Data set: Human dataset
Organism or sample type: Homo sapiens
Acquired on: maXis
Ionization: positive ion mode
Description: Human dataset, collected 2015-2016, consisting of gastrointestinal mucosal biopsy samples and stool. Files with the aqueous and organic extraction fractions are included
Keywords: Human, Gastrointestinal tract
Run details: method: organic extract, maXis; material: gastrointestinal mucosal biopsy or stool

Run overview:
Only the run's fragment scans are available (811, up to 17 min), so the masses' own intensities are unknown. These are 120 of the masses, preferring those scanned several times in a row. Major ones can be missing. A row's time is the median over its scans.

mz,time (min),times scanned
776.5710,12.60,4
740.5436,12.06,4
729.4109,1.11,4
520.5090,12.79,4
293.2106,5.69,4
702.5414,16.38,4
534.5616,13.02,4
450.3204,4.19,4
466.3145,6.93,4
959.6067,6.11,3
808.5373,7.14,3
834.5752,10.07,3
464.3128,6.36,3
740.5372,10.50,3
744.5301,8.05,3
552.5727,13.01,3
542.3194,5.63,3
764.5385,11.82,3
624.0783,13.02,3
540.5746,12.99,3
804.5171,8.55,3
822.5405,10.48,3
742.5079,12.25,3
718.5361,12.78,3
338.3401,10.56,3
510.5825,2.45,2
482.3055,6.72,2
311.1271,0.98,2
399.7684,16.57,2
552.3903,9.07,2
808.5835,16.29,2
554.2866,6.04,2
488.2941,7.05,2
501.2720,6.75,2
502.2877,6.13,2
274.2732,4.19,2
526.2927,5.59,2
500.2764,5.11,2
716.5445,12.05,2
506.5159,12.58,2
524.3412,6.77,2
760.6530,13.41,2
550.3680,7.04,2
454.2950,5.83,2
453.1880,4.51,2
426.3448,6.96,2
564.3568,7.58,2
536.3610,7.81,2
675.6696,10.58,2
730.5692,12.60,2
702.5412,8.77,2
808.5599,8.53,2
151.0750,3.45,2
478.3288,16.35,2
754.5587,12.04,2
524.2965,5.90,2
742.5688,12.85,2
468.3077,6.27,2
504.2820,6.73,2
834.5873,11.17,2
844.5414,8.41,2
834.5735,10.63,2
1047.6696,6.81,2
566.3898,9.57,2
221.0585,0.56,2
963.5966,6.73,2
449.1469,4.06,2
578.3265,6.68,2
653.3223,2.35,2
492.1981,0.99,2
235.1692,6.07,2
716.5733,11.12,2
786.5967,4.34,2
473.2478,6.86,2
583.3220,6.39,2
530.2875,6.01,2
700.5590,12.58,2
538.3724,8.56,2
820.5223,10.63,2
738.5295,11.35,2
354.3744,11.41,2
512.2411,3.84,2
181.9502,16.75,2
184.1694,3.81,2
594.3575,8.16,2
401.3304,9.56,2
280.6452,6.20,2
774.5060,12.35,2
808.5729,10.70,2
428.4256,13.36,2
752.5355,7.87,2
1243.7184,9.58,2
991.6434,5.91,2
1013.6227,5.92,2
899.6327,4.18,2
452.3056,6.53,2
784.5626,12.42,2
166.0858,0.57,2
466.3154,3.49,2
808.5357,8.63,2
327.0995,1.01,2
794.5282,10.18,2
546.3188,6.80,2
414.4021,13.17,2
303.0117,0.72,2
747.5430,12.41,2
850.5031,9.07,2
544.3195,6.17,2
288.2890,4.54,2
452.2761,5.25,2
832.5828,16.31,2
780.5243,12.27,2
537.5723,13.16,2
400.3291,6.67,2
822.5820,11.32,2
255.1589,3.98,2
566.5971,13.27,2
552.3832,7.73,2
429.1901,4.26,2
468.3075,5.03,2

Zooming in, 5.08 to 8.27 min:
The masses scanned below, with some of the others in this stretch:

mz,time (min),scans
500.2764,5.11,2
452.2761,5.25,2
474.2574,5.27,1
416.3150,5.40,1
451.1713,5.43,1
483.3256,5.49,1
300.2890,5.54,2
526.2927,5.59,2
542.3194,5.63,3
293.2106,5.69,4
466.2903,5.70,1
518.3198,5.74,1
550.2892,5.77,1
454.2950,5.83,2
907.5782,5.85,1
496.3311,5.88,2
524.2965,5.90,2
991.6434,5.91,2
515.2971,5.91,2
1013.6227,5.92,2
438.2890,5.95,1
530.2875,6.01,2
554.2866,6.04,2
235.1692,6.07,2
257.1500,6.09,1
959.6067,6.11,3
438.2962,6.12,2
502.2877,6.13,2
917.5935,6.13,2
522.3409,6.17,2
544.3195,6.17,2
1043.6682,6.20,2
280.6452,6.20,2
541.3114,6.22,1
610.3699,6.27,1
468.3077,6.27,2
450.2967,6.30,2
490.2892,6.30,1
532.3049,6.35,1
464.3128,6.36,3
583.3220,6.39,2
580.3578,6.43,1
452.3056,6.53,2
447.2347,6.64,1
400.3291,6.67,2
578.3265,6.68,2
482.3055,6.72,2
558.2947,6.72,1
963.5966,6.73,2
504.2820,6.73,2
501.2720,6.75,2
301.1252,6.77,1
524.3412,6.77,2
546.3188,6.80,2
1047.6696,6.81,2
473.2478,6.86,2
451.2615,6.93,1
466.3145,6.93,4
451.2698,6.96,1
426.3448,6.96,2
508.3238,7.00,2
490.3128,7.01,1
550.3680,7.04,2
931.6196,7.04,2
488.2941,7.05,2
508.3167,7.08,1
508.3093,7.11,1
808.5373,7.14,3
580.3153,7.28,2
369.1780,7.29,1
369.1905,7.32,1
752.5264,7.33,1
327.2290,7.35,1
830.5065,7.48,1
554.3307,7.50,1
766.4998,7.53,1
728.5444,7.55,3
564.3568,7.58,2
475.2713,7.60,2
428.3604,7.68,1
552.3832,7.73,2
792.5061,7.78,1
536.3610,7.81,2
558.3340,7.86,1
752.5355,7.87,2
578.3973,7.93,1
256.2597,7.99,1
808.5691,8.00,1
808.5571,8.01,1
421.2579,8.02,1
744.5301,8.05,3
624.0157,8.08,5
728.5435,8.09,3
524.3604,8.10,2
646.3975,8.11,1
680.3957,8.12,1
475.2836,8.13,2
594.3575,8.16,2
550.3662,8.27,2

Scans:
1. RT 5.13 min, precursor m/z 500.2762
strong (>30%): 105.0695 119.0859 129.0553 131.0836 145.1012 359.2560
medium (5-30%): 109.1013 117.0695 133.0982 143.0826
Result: Ion formula C25H43NO7P+; adduct and structure open. Class: Glycerophospholipids.
Peak assignments: 105.0695: C8H9+ | 109.1013: C8H13+ | 117.0695: C9H9+ | 119.0859: C9H11+ | 129.0553: C6H9O3+ | 145.1012: C11H13+ | 359.2560: C23H35O3+ loss of C2H8NO4P

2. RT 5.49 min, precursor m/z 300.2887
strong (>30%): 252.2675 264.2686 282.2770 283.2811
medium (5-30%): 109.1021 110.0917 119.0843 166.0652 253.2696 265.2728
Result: Ion formula C18H38NO2+; adduct and structure open.
Peak assignments: 119.0843: C9H11+ | 252.2675: C17H34N+ loss of CH4O2 | 264.2686: C18H34N+ loss of 2 H2O | 282.2770: C18H36NO+ loss of H2O

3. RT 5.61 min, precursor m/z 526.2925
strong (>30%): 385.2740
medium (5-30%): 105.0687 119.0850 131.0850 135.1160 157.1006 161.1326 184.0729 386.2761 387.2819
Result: Ion formula C27H45NO7P+; adduct and structure open. Class: Glycerophospholipids.
Peak assignments: 105.0687: C8H9+ | 119.0850: C9H11+ | 131.0850: C10H11+ | 135.1160: C10H15+ | 157.1006: C12H13+ | 161.1326: C12H17+ | 385.2740: C25H37O3+ loss of C2H8NO4P

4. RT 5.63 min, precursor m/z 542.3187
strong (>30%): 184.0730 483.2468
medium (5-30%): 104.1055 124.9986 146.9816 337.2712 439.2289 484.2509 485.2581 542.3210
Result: Ion formula C26H50NNaO7P+; adduct and structure open. Class: Glycerophospholipids.
Peak assignments: 146.9816: C2H5NaO4P+ | 483.2468: C23H41NaO7P+ loss of C3H9N | 542.3210: C26H50NNaO7P+ (precursor)

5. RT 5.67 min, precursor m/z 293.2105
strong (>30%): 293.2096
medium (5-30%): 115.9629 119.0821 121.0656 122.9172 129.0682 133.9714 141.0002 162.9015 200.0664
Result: Ion formula probably C18H29O3+.

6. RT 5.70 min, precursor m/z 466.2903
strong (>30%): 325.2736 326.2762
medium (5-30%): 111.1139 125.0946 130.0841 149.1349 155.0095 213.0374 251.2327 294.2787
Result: Level 3: LPE 17:1 | C22H44NO7P | [M+H]+.
Peak assignments: 155.0095: C3H8O5P+ | 294.2787: C19H36NO+ loss of C3H9O6P | 325.2736: C20H37O3+ loss of C2H8NO4P

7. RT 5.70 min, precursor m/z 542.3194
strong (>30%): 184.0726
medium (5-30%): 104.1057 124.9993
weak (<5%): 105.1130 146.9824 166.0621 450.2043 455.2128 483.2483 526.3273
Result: Probably LPC 20:5, C28H48NO7P, as [M+H]+.
Peak assignments: 104.1057: C5H14NO+ | 124.9993: C2H6O4P+ | 483.2483: C25H40O7P+ loss of C3H9N

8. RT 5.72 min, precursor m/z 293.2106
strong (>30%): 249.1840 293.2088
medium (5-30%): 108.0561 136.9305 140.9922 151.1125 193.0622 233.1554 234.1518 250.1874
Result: Ion formula probably C18H29O3+.

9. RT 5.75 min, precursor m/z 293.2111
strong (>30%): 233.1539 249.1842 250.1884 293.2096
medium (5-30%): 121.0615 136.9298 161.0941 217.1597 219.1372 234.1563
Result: Ion formula probably C18H29O3+.
Peak assignments: 219.1372: C14H19O2+ loss of C4H10O | 233.1539: C15H21O2+ loss of C3H8O | 249.1842: C16H25O2+ loss of C2H4O | 293.2096: C18H29O3+ (precursor)

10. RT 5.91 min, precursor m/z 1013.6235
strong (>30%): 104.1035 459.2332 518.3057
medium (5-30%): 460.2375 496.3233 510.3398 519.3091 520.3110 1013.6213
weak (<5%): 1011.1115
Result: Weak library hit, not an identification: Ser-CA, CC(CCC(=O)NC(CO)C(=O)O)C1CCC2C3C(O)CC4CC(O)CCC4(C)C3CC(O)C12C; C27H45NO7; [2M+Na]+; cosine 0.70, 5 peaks.

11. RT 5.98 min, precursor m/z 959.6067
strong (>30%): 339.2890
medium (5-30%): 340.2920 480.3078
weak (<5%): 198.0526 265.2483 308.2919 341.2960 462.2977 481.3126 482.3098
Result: Ion formula probably C46H93N2O14P2+. Class: Glycerophospholipids.
Peak assignments: 339.2890: C21H39O3+

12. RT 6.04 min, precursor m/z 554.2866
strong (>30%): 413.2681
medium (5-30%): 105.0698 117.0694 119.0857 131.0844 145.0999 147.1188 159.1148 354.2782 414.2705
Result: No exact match. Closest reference: LPE 22:6 ([M+H]+ 526.2928), shifted by +27.9949 (+CO). That gives C28H44NO8P ([M+H]+). The formula is firmer than the structure.
Peak assignments: 105.0698: C8H9+ | 117.0694: C9H9+ | 119.0857: C9H11+ | 131.0844: C10H11+ | 145.0999: C11H13+ | 354.2782: C24H36NO+ | 413.2681: C26H37O4+ loss of C2H8NO4P

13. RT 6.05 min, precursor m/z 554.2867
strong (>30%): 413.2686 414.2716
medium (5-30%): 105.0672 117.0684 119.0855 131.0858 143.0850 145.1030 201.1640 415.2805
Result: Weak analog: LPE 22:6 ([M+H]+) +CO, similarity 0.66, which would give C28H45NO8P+. Losses from the precursor: C2H8NO4P to 413.2686. Low-mass fragments fit 143.0850 C11H11+, 131.0858 C10H11+, 119.0855 C9H11+.

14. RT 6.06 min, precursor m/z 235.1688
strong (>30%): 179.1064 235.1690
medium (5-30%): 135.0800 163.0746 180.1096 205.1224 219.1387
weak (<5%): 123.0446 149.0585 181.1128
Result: Ion C15H23O2+, likely [M+H]+ of C15H22O2; structure open.
Peak assignments: 123.0446: C7H7O2+ loss of C8H16 | 135.0800: C9H11O+ loss of C6H12O | 149.0585: C9H9O2+ loss of C6H14 | 163.0746: C10H11O2+ loss of C5H12 | 179.1064: C11H15O2+ loss of C4H8 | 205.1224: C13H17O2+ loss of C2H6 | 219.1387: C14H19O2+ loss of CH4 | 235.1690: C15H23O2+ (precursor)

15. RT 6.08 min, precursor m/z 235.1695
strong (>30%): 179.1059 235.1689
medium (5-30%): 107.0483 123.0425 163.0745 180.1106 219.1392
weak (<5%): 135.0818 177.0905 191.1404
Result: Ion C15H23O2+, likely [M+H]+ of C15H22O2; structure open. A better scan would help confirm this.
Peak assignments: 107.0483: C7H7O+ loss of C8H16O | 163.0745: C10H11O2+ loss of C5H12 | 177.0905: C11H13O2+ loss of C4H10 | 179.1059: C11H15O2+ loss of C4H8 | 235.1689: C15H23O2+ (precursor)

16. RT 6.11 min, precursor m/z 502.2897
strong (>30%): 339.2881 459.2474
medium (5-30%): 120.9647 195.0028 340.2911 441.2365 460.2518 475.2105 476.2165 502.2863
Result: C23H46NO7P, [M+Na]+: LPE 18:1 or an isomer (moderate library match). Double-bond position and branching are not determined. (lysophosphatidylethanolamine).
Peak assignments: 195.0028: C3H9NaO6P+ | 441.2365: C21H39NaO6P+ loss of C2H7NO | 459.2474: C21H41NaO7P+ loss of C2H5N | 502.2863: C23H46NNaO7P+ (precursor)

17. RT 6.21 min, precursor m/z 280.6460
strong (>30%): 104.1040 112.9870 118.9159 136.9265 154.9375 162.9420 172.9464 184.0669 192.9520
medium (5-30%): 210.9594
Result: Reads as inorganic or metal-containing ion.

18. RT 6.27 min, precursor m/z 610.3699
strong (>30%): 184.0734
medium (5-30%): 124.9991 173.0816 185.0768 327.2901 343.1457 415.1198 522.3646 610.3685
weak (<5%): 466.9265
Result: Ion C29H57NO10P+, likely [M+H]+ of C29H56NO10P; structure open. Class: Glycerophospholipids.
Peak assignments: 124.9991: C2H6O4P+ | 327.2901: C20H39O3+ | 610.3685: C29H57NO10P+ (precursor)

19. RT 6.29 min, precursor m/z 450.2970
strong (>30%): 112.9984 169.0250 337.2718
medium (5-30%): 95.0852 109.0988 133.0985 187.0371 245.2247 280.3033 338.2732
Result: Ion formula probably C22H45NO6P+. This ion alone may not settle the call.
Peak assignments: 95.0852: C7H11+ | 169.0250: C4H10O5P+ | 187.0371: C4H12O6P+ | 245.2247: C18H29+ | 337.2718: C21H37O3+

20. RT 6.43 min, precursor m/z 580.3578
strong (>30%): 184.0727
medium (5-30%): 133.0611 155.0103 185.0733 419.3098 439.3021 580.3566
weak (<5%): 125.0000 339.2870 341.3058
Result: Probably PC 20:1;O, C28H54NO9P, as [M+H]+.
Peak assignments: 125.0000: C2H6O4P+ | 155.0103: C3H8O5P+ | 339.2870: C21H39O3+ | 341.3058: C21H41O3+ | 439.3021: C25H43O6+ | 580.3566: C28H55NO9P+ (precursor)

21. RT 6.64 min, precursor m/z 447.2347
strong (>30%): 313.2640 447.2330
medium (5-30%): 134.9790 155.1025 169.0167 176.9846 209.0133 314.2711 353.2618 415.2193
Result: Unassigned.

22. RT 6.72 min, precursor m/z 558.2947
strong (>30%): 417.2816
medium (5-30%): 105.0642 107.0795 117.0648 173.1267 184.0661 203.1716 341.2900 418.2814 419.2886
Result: Low-mass fragments fit 117.0648 C4H9N2O2+.

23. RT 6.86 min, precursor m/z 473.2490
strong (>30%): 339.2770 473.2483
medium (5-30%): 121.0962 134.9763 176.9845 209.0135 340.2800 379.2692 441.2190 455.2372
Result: Ion formula probably C25H38NaO7+. The call may need more than this one scan.

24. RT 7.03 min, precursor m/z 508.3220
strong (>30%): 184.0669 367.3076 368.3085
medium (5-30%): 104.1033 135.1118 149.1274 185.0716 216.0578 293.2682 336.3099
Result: Low-mass fragments fit 149.1274 C6H17N2O2+, 135.1118 C5H15N2O2+.

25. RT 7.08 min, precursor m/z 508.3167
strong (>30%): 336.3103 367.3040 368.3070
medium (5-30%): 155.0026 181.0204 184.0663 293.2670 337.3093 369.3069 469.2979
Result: No confident match or formula.

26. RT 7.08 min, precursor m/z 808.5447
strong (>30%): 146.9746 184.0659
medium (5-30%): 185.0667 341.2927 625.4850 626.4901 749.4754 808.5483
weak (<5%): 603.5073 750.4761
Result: Ion formula probably C43H80NNaO9P+.

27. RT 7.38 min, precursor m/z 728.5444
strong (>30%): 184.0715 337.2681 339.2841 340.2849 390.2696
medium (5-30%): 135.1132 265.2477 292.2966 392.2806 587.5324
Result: No confident match or formula.

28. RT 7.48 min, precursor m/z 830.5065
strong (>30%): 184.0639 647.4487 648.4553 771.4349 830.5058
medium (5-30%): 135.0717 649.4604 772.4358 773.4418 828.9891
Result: Losses from the precursor: C3H9N to 771.4349.

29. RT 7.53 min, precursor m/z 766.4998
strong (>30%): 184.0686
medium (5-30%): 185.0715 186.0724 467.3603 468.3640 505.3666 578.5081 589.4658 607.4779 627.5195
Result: Ion formula probably C42H73NO9P+. Much of the strong signal is not assigned to this ion.

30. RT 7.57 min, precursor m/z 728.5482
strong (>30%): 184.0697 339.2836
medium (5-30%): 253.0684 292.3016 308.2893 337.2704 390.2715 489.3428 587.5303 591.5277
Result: Losses from the precursor: C2H8NO4P to 587.5303.

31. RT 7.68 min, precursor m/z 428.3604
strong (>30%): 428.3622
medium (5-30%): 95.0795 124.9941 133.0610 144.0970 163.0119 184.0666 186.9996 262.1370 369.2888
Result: Losses from the precursor: C3H9N to 369.2888.

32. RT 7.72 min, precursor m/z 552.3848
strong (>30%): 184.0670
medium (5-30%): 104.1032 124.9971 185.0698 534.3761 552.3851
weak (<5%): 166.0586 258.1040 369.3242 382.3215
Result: Ion formula probably C31H54NO7+. The call may need more than this one scan. Much of the strong signal is not assigned to this ion.

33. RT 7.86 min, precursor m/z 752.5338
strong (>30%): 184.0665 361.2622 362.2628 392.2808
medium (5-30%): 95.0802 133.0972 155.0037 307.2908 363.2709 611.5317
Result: No confident match or formula.

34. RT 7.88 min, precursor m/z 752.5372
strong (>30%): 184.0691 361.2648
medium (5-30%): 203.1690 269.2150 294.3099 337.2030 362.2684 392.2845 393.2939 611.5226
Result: No confident match or formula.

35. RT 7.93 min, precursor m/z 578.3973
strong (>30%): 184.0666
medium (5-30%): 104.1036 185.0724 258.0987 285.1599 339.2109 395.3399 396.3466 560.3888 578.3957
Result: Losses from the precursor: H2O to 560.3888.

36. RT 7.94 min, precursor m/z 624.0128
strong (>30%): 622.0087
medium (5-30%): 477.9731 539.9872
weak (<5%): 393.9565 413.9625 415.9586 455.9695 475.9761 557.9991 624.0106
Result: Reads as inorganic or metal-containing ion.

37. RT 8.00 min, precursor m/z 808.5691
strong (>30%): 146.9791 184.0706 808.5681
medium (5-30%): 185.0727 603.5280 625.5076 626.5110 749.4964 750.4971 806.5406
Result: Ion formula probably C42H83NO11P+. A better scan would help confirm this.

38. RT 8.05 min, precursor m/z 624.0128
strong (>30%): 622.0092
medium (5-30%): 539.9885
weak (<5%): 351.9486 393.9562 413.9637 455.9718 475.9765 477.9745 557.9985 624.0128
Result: Reads as inorganic or metal-containing ion.

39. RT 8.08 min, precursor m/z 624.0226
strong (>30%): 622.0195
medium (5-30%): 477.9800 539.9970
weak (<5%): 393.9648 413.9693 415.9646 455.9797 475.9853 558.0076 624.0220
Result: Reads as inorganic or metal-containing ion. A better scan would help confirm this.

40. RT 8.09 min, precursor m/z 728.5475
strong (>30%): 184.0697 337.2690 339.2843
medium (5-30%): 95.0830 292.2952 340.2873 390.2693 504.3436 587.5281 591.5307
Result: Losses from the precursor: C2H8NO4P to 587.5281.

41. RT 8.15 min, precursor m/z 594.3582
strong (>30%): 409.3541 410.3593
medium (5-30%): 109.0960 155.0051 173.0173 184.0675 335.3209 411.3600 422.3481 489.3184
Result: No confident match or formula.

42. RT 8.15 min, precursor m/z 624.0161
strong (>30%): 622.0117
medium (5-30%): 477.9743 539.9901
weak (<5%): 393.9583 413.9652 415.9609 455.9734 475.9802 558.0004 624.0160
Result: Reads as inorganic or metal-containing ion.

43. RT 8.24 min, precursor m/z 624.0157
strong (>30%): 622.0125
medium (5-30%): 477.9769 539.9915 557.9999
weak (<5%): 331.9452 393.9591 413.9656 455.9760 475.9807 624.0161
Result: Reads as inorganic or metal-containing ion.

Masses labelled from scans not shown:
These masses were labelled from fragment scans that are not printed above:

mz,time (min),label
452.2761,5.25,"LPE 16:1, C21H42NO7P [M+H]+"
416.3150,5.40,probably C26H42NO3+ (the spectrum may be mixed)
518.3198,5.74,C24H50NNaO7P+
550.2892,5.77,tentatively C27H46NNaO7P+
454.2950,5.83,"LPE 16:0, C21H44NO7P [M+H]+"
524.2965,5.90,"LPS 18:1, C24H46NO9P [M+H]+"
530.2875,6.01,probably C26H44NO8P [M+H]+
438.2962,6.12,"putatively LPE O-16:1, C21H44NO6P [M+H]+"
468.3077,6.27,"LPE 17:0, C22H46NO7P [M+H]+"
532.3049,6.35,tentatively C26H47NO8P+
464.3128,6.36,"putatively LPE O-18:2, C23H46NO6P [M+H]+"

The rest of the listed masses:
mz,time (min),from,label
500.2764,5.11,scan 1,C25H43NO7P+
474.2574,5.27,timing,probably [M+Na]+ of the molecule that gives 452.2761 (LPE 16:1)
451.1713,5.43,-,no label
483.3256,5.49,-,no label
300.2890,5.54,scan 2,C18H38NO2+
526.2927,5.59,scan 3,C27H45NO7P+
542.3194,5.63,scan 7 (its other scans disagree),"likely LPC 20:5, C28H48NO7P [M+H]+"
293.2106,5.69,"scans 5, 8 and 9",tentatively C18H29O3+
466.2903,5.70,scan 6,"LPE 17:1, C22H44NO7P [M+H]+"
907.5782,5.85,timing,probably [2M+H]+ of the molecule that gives 454.2950 (LPE 16:0)
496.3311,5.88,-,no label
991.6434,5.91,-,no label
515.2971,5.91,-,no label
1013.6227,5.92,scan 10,no label
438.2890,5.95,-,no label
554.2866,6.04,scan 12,probably C28H44NO8P [M+H]+
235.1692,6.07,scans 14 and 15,probably C15H22O2 [M+H]+
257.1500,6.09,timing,probably [M+Na]+ of the molecule that gives 235.1692 (C15H22O2)
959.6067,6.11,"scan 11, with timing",probably [2M+H]+ of the molecule that gives 502.2877 (tentatively LPE 18:1 or an isomer)
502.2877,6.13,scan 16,"tentatively LPE 18:1 or an isomer, C23H46NO7P [M+Na]+"
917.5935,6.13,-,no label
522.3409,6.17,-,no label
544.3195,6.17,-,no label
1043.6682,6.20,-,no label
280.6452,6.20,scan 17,probably an inorganic or metal-containing ion
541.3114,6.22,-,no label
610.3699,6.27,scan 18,probably C29H56NO10P [M+H]+
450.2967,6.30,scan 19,tentatively C22H45NO6P+
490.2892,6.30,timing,probably [M+Na]+ of the molecule that gives 468.3077 (LPE 17:0)
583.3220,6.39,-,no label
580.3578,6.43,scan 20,"likely PC 20:1;O, C28H54NO9P [M+H]+"
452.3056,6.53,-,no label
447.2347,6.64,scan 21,no label
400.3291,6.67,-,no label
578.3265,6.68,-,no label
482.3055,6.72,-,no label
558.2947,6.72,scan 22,no label
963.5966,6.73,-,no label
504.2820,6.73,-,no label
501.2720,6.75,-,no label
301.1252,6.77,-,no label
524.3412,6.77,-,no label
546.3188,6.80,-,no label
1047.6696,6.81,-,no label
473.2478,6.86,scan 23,tentatively C25H38NaO7+
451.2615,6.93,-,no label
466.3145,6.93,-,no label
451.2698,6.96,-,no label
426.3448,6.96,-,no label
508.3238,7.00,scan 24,no label
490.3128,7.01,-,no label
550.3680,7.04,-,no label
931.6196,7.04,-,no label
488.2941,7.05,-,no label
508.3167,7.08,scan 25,no label
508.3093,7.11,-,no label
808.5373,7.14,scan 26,tentatively C43H80NNaO9P+
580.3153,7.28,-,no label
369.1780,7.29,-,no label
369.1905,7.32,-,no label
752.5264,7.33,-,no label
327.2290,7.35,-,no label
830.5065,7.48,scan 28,no label
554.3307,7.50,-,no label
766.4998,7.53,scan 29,tentatively C42H73NO9P+ (the spectrum may be mixed)
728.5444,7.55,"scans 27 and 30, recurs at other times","no label (perhaps background, or a peak's tail)"
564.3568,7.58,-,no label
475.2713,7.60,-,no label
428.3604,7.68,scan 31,no label
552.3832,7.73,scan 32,tentatively C31H54NO7+ (the spectrum may be mixed)
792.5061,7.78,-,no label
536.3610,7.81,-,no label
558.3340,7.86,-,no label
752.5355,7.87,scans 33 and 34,no label
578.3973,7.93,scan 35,no label
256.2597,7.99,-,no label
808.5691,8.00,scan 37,tentatively C42H83NO11P+
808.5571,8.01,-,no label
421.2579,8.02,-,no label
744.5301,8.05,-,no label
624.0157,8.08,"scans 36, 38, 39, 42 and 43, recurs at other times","probably an inorganic or metal-containing ion (perhaps background, or a peak's tail)"
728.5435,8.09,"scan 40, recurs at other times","no label (perhaps background, or a peak's tail)"
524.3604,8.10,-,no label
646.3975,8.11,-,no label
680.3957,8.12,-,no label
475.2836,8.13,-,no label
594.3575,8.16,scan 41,no label
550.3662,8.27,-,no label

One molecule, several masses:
- At 5.25 min, 2 masses probably come from one molecule, LPE 16:1 (C21H42NO7P): 452.2761 [M+H]+ and 474.2574 [M+Na]+.
- At 5.83 min, 2 masses probably come from one molecule, LPE 16:0 (C21H44NO7P): 454.2950 [M+H]+ and 907.5782 [2M+H]+.
- At 6.07 min, 2 masses probably come from one molecule, C15H22O2: 235.1692 [M+H]+ and 257.1500 [M+Na]+.
- At 6.13 min, 2 masses probably come from one molecule, tentatively LPE 18:1 or an isomer (C23H46NO7P): 502.2877 [M+Na]+ and 959.6067 [2M+H]+.
- At 6.27 min, 2 masses probably come from one molecule, LPE 17:0 (C22H46NO7P): 468.3077 [M+H]+ and 490.2892 [M+Na]+.